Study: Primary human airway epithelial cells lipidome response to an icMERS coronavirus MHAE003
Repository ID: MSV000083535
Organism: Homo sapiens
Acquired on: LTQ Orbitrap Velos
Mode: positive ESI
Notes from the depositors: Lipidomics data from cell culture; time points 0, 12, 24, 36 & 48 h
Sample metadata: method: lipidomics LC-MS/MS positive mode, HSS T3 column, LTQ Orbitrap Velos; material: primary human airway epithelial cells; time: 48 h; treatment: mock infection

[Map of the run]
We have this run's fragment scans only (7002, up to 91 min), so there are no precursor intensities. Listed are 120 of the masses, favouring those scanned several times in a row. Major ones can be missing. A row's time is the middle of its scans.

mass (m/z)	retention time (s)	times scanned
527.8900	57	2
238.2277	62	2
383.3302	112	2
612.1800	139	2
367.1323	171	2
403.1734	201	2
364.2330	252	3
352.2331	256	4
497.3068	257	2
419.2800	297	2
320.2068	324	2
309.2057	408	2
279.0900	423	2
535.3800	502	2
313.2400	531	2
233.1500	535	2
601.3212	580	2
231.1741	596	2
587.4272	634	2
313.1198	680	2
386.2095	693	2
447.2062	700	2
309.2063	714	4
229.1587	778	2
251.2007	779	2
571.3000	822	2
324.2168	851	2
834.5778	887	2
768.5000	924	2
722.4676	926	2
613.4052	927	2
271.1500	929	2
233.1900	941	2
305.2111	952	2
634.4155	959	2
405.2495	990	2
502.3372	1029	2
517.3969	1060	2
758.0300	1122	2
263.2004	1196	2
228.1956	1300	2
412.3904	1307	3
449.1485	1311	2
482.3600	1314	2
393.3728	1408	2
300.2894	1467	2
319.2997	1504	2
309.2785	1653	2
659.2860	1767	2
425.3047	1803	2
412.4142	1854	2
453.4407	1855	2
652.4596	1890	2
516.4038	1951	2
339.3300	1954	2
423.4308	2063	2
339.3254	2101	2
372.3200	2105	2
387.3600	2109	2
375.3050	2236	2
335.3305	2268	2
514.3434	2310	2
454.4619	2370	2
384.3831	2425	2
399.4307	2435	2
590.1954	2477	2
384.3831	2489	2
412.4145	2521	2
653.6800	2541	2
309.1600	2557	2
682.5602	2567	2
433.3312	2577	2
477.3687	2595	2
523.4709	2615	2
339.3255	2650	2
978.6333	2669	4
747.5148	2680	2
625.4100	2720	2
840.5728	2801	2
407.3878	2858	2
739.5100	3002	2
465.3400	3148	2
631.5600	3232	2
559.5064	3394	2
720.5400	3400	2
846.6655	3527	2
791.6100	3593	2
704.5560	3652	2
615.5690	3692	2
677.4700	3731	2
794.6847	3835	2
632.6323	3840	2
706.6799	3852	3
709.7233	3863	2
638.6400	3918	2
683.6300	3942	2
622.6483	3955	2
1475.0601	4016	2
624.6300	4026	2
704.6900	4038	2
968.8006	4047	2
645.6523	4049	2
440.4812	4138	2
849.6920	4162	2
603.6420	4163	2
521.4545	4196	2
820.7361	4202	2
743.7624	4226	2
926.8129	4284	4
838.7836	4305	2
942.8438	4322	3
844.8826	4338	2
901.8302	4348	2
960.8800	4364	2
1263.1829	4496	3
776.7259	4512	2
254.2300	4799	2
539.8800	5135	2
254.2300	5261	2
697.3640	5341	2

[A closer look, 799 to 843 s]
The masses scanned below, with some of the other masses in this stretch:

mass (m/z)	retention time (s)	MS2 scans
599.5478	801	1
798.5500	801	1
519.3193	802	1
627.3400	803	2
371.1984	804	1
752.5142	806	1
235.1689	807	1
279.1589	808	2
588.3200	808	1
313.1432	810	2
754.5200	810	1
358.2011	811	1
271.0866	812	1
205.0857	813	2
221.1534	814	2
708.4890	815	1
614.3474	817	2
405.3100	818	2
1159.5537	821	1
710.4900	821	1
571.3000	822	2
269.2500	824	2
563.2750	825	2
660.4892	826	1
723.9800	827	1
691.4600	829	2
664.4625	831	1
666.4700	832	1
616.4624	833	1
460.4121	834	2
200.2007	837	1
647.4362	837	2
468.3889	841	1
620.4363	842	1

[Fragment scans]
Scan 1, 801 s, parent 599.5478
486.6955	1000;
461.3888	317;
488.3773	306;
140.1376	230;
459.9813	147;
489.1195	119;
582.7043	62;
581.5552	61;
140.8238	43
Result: Reads as inorganic or metal-containing ion. A better scan would help confirm this.

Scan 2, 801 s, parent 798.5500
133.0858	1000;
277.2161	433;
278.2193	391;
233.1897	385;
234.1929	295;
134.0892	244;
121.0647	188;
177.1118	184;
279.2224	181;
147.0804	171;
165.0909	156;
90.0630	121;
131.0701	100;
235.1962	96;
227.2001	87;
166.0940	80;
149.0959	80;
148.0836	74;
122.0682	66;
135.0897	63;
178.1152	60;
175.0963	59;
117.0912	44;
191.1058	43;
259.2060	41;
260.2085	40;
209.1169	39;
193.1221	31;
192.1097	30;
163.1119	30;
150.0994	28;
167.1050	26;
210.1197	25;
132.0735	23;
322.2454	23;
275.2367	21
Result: Best ion formula, uncertain: C40H78NO14+. What was isolated is the M+2 isotope of that ion.

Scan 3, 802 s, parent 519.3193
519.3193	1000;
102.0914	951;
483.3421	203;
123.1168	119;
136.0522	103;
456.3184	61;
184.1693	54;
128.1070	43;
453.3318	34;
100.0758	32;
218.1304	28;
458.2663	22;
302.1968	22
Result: Losses from the precursor: HCl to 483.3421. Fragments with one fitting formula: 123.1168 C9H15+.

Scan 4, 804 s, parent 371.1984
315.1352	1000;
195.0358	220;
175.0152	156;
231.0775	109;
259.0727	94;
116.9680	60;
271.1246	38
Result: Losses from the precursor: C4H8 to 315.1352. Tentative formulas, best first: C19H32O5P+, score 0.10.

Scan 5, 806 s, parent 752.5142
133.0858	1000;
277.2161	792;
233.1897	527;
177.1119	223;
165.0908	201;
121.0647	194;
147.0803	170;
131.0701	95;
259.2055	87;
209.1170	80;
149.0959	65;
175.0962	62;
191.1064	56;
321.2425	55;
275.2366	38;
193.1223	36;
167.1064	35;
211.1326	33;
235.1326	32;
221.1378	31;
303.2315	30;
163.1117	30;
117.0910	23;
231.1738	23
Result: Tentatively CC(C)(C)CC(C)(C)c1ccc(OCCOCCOCCOCCOCCOCCOCCOCCOCCOCCOCCOCCO)cc1 or a related isomer (C38H70O13, [M+NH4]+).
Ranked candidates for C38H70O13 [M+NH4]+:
CC(C)(C)CC(C)(C)c1ccc(OCCOCCOCCOCCOCCOCCOCCOCCOCCOCCOCCOCCO)cc1 42%
CCCCCCCCc1ccc(OCCOCCOCCOCCOCCOCCOCCOCCOCCOCCOCCOCCO)cc1 17%
other 41%
Fragment ions:
321.2425 C20H33O3+
277.2161 C18H29O2+
259.2055 C18H27O+
233.1897 C16H25O+
209.1170 C12H17O3+
191.1064 C12H15O2+
177.1119 C8H17O4+
175.0962 C8H15O4+
165.0908 C10H13O2+
149.0959 C10H13O+
147.0803 C10H11O+
133.0858 C6H13O3+
131.0701 C6H11O3+
121.0647 C8H9O+

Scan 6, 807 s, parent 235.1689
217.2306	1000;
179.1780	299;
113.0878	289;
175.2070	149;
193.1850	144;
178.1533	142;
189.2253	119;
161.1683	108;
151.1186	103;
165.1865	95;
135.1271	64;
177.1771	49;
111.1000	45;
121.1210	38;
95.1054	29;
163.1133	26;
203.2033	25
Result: Best ion formula, uncertain: C15H23O2+. A better scan would help confirm this. Some main peaks are unassigned, so the spectrum may be mixed.

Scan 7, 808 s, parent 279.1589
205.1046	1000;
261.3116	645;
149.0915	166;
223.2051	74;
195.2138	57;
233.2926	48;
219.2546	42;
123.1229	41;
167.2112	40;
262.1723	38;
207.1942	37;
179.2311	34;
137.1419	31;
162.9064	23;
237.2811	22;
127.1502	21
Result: Composition C16H23O4+; not identified further. A better scan would help confirm this. Some main peaks are unassigned, so the spectrum may be mixed.

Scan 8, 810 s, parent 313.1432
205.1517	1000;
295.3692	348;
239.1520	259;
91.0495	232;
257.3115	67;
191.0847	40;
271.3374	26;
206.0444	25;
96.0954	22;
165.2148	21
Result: Composition C19H21O4+; not identified further. A better scan would help confirm this. Some main peaks are unassigned, so the spectrum may be mixed.

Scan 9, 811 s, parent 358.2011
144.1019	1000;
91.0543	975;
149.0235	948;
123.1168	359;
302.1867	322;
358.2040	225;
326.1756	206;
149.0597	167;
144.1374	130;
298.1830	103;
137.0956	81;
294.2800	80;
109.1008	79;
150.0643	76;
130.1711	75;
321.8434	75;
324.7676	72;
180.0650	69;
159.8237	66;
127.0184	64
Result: Best ion formula, uncertain: C21H28NO4+.
Fragment ions:
358.2040 precursor
326.1756 C20H24NO3+ (loss of CH4O)
302.1867 C19H26O3+•
180.0650 C9H10NO3+
149.0597 C9H9O2+
149.0235 C8H5O3+
144.1374 C8H18NO+
144.1019 C7H14NO2+
137.0956 C9H13O+
123.1168 C9H15+
109.1008 C8H13+
91.0543 C7H7+

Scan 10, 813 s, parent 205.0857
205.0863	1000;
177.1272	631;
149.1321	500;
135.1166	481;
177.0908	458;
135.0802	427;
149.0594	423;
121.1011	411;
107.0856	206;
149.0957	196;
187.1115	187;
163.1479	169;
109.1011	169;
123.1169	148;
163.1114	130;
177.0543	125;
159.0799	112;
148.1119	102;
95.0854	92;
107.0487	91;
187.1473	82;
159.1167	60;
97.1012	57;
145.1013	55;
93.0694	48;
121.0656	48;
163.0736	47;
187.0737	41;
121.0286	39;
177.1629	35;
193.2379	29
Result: Best ion formula, uncertain: C12H13O3+.

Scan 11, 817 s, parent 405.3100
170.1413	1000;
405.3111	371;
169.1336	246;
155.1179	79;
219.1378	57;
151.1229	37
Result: Best ion formula, uncertain: C24H41N2O3+. A better scan would help confirm this.
Fragment ions:
405.3111 precursor
219.1378 C14H19O2+
169.1336 C9H17N2O+
155.1179 C8H15N2O+

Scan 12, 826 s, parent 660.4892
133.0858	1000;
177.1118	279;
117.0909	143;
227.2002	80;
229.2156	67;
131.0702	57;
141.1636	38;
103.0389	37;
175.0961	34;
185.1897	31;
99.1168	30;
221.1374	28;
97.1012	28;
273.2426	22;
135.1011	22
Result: Tentatively CCCCCCCCCCOCCOCCOCCOCCOCCOCCOCCOCCOCCOCCOCCO or a related isomer (C32H66O12, [M+NH4]+). Class: Organooxygen compounds.
Fragment ions:
229.2156 C14H29O2+
227.2002 C14H27O2+
177.1118 C8H17O4+
133.0858 C6H13O3+
131.0702 C6H11O3+
117.0909 C6H13O2+

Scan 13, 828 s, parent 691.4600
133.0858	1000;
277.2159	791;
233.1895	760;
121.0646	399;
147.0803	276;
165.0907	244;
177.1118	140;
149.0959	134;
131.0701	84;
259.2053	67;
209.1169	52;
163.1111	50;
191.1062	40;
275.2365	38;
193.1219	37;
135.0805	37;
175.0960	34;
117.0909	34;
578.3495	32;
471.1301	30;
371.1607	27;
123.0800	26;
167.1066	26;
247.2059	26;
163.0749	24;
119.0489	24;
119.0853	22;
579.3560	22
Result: Likely formula C36H66O12 ([M+H]+, ion C36H67O12+).
Fragment ions:
277.2159 C18H29O2+
259.2053 C18H27O+
233.1895 C16H25O+
209.1169 C12H17O3+
191.1062 C12H15O2+
177.1118 C8H17O4+
165.0907 C10H13O2+
163.1111 C11H15O+
149.0959 C10H13O+
147.0803 C10H11O+
133.0858 C6H13O3+
131.0701 C6H11O3+
121.0646 C8H9O+

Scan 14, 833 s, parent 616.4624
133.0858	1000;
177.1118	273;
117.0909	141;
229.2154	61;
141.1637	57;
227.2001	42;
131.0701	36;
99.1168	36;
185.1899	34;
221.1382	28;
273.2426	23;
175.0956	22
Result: Tentatively CCCCCCCCCCOCCOCCOCCOCCOCCOCCOCCOCCOCCOCCO or a related isomer (C30H62O11, [M+NH4]+). Class: Organooxygen compounds.
Fragment ions:
229.2154 C14H29O2+
227.2001 C14H27O2+
177.1118 C8H17O4+
141.1637 C10H21+
133.0858 C6H13O3+
117.0909 C6H13O2+

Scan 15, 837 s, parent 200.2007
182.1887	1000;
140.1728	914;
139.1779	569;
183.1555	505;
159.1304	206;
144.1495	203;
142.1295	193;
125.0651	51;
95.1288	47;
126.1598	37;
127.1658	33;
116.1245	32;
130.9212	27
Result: Composition C12H26NO+; not identified further. Some main peaks are unassigned, so the spectrum may be mixed.

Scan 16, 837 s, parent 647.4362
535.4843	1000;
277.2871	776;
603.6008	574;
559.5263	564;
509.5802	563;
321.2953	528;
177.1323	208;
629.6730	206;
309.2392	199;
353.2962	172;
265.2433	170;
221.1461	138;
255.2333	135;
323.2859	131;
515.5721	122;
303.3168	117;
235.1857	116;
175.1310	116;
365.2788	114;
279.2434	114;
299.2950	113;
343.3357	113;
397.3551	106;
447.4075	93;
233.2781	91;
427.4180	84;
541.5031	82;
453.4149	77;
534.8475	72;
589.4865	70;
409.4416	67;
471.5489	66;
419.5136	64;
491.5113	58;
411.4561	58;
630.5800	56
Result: Composition C34H63O11+; not identified further. A better scan would help confirm this. Some main peaks are unassigned, so the spectrum may be mixed.

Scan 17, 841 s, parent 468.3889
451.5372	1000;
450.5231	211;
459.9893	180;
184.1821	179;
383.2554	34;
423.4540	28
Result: Best ion formula, uncertain: C24H54NO7+. A better scan would help confirm this. Some main peaks are unassigned, so the spectrum may be mixed.

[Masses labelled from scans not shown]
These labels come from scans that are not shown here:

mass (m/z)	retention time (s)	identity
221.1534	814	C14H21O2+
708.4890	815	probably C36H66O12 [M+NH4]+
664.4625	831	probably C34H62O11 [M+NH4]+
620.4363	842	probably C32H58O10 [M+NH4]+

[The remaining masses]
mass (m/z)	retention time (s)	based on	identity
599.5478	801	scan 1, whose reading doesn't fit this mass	not assigned
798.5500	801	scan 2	perhaps an isotope peak of C40H78NO14+
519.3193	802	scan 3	not assigned
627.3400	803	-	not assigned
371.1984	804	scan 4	not assigned
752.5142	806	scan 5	tentatively CC(C)(C)CC(C)(C)c1ccc(OCCOCCOCCOCCOCCOCCOCCOCCOCCOCCOCCOCCO)cc1 or an isomer, C38H70O13 [M+NH4]+, usually a lab contaminant
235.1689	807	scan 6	tentatively C15H23O2+ (the spectrum may be mixed)
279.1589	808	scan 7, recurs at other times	probably C16H23O4+ (the spectrum may be mixed) (perhaps background, or a peak's tail)
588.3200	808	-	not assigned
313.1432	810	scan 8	probably C19H21O4+ (the spectrum may be mixed)
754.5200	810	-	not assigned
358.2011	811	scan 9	tentatively C21H28NO4+
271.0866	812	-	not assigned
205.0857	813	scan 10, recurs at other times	tentatively C12H13O3+ (perhaps background, or a peak's tail)
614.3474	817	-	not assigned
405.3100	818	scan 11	tentatively C24H41N2O3+
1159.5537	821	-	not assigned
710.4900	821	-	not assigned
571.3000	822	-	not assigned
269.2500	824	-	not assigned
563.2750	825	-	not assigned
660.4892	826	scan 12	tentatively CCCCCCCCCCOCCOCCOCCOCCOCCOCCOCCOCCOCCOCCOCCO or an isomer, C32H66O12 [M+NH4]+, usually a lab contaminant
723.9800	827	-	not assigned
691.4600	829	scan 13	probably C36H66O12 [M+H]+, in a PEG-type series, so probably a contaminant
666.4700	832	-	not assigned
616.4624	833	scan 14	tentatively CCCCCCCCCCOCCOCCOCCOCCOCCOCCOCCOCCOCCOCCO or an isomer, C30H62O11 [M+NH4]+, usually a lab contaminant
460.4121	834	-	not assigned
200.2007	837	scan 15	probably C12H26NO+ (the spectrum may be mixed)
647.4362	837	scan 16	probably C34H63O11+ (the spectrum may be mixed), in a PEG-type series, so probably a contaminant
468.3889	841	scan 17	tentatively C24H54NO7+ (the spectrum may be mixed)